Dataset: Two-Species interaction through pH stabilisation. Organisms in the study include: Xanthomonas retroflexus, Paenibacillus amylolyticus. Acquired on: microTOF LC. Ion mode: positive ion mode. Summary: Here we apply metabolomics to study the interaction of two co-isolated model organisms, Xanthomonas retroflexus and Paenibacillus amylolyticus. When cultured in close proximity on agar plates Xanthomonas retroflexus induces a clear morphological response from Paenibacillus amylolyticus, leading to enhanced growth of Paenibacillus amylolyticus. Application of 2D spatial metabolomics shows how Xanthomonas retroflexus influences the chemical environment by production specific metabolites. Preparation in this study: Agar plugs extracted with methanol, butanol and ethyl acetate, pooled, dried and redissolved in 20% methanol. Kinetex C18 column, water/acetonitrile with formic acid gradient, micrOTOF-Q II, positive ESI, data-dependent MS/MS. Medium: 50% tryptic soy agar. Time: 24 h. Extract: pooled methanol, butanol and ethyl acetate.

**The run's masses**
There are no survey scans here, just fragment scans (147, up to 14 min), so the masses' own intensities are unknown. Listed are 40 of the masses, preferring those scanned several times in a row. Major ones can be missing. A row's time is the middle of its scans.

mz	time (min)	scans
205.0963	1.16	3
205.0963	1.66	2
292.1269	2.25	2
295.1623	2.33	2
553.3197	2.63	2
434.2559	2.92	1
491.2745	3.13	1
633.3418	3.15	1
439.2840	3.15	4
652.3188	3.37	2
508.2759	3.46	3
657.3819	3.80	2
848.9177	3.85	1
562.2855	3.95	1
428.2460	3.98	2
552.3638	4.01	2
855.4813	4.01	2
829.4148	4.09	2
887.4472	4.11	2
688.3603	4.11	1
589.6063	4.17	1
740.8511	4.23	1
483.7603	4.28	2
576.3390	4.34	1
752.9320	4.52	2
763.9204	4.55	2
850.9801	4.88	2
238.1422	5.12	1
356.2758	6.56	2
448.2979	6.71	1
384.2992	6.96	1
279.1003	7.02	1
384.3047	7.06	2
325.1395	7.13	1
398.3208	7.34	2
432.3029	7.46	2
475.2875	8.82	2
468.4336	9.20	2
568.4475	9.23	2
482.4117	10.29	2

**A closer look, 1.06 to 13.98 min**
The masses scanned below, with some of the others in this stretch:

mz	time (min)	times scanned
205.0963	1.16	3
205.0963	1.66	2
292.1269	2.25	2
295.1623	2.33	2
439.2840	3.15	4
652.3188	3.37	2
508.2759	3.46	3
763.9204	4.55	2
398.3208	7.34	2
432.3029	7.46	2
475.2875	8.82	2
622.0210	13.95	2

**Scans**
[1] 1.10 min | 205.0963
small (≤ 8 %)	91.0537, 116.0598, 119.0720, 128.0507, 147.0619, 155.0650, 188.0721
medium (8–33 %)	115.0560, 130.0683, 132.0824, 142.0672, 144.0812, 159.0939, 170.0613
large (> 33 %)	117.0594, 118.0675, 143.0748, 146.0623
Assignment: [M+H]+ of C11H12N2O2, probably Tryptophan, NC(Cc1c[nH]c2ccccc12)C(=O)O. Class: Indoles and derivatives.
Candidates for C11H12N2O2 [M+H]+, with the chance of each: Tryptophan, NC(Cc1c[nH]c2ccccc12)C(=O)O: 72% | other: 28%
Peaks: 188.0721: C11H10NO2+ loss of NH3 | 170.0613: C11H8NO+ loss of H2O + NH3 | 159.0939: C10H11N2+ tryptophan immonium | 146.0623: C9H8NO+ loss of C2H5NO | 144.0812: C10H10N+ loss of CH3NO2 | 142.0672: C10H8N+ loss of CH5NO2 | 132.0824: C9H10N+ (*Cc1c[nH]c2ccccc12) | 118.0675: C8H8N+ (*c1c[nH]c2ccccc12) | 115.0560: C9H7+ loss of C2H6N2O2 | 91.0537: C7H7+ loss of C4H6N2O2

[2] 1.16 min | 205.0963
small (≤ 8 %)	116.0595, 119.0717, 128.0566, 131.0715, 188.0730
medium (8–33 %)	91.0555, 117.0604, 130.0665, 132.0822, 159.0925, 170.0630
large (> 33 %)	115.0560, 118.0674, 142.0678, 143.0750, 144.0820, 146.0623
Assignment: [M+H]+ of C11H12N2O2, probably Tryptophan, NC(Cc1c[nH]c2ccccc12)C(=O)O. Class: Indoles and derivatives.
Candidates for C11H12N2O2 [M+H]+, with the chance of each: Tryptophan, NC(Cc1c[nH]c2ccccc12)C(=O)O: 72% | other: 28%
Peaks: 188.0730: C11H10NO2+ loss of NH3 | 170.0630: C11H8NO+ loss of H2O + NH3 | 159.0925: C10H11N2+ tryptophan immonium | 146.0623: C9H8NO+ loss of C2H5NO | 144.0820: C10H10N+ loss of CH3NO2 | 142.0678: C10H8N+ loss of CH5NO2 | 132.0822: C9H10N+ (*Cc1c[nH]c2ccccc12) | 130.0665: C9H8N+ indolylmethyl (quinolinium) | 118.0674: C8H8N+ (*c1c[nH]c2ccccc12) | 115.0560: C9H7+ loss of C2H6N2O2 | 91.0555: C7H7+ loss of C4H6N2O2

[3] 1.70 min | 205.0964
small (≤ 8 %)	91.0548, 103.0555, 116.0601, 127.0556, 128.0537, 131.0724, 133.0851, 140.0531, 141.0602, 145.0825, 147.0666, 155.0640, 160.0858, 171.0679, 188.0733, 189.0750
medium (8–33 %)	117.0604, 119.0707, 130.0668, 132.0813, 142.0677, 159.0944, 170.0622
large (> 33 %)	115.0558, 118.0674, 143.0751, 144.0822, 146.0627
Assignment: [M+H]+ of C11H12N2O2, probably Tryptophan, NC(Cc1c[nH]c2ccccc12)C(=O)O. Class: Indoles and derivatives.
Candidates for C11H12N2O2 [M+H]+, with the chance of each: Tryptophan, NC(Cc1c[nH]c2ccccc12)C(=O)O: 72% | other: 28%
Peaks: 188.0733: C11H10NO2+ loss of NH3 | 170.0622: C11H8NO+ loss of H2O + NH3 | 159.0944: C10H11N2+ tryptophan immonium | 146.0627: C9H8NO+ loss of C2H5NO | 144.0822: C10H10N+ loss of CH3NO2 | 142.0677: C10H8N+ loss of CH5NO2 | 132.0813: C9H10N+ (*Cc1c[nH]c2ccccc12) | 130.0668: C9H8N+ indolylmethyl (quinolinium) | 118.0674: C8H8N+ (*c1c[nH]c2ccccc12) | 115.0558: C9H7+ loss of C2H6N2O2 | 91.0548: C7H7+ loss of C4H6N2O2

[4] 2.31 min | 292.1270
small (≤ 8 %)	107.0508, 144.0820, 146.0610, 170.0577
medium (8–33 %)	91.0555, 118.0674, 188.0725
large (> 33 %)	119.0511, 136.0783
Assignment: Ion formula probably C14H18N3O4+. This scan alone may not settle the call.
Candidates for C14H17N3O4 [M+H]+, with the chance of each: NC(CO)C(=O)NC(Cc1c[nH]c2ccccc12)C(=O)O: 15% | other: 85%
Peaks: 188.0725: C11H10NO2+ loss of C3H8N2O2 | 170.0577: C6H8N3O3+ loss of C8H10O | 146.0610: C9H8NO+ loss of C5H10N2O3 | 144.0820: C10H10N+ loss of C4H8N2O4 | 136.0783: C8H10NO+ loss of C6H8N2O3 | 119.0511: C8H7O+ loss of C6H11N3O3 | 118.0674: C8H8N+ loss of C6H10N2O4 | 107.0508: C7H7O+ loss of C7H11N3O3 | 91.0555: C7H7+

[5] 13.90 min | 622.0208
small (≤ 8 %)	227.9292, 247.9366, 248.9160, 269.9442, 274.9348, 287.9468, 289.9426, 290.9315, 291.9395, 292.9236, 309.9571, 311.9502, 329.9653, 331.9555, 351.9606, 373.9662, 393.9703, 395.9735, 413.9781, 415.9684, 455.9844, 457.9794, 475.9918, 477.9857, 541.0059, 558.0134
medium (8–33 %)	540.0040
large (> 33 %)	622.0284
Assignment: Likely inorganic or metal-containing ion. This scan alone may not settle the call.

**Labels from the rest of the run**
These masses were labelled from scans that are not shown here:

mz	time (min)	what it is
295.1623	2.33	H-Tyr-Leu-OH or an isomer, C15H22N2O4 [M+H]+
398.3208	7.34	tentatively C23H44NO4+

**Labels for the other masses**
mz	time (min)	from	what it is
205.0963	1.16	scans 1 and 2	likely Tryptophan, C11H12N2O2 [M+H]+
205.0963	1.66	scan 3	likely Tryptophan, C11H12N2O2 [M+H]+
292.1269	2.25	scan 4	tentatively C14H18N3O4+
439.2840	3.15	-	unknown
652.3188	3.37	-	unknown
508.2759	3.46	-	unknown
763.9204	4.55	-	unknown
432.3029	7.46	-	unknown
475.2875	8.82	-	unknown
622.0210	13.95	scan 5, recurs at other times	probably an inorganic or metal-containing ion (perhaps background, or a peak's tail)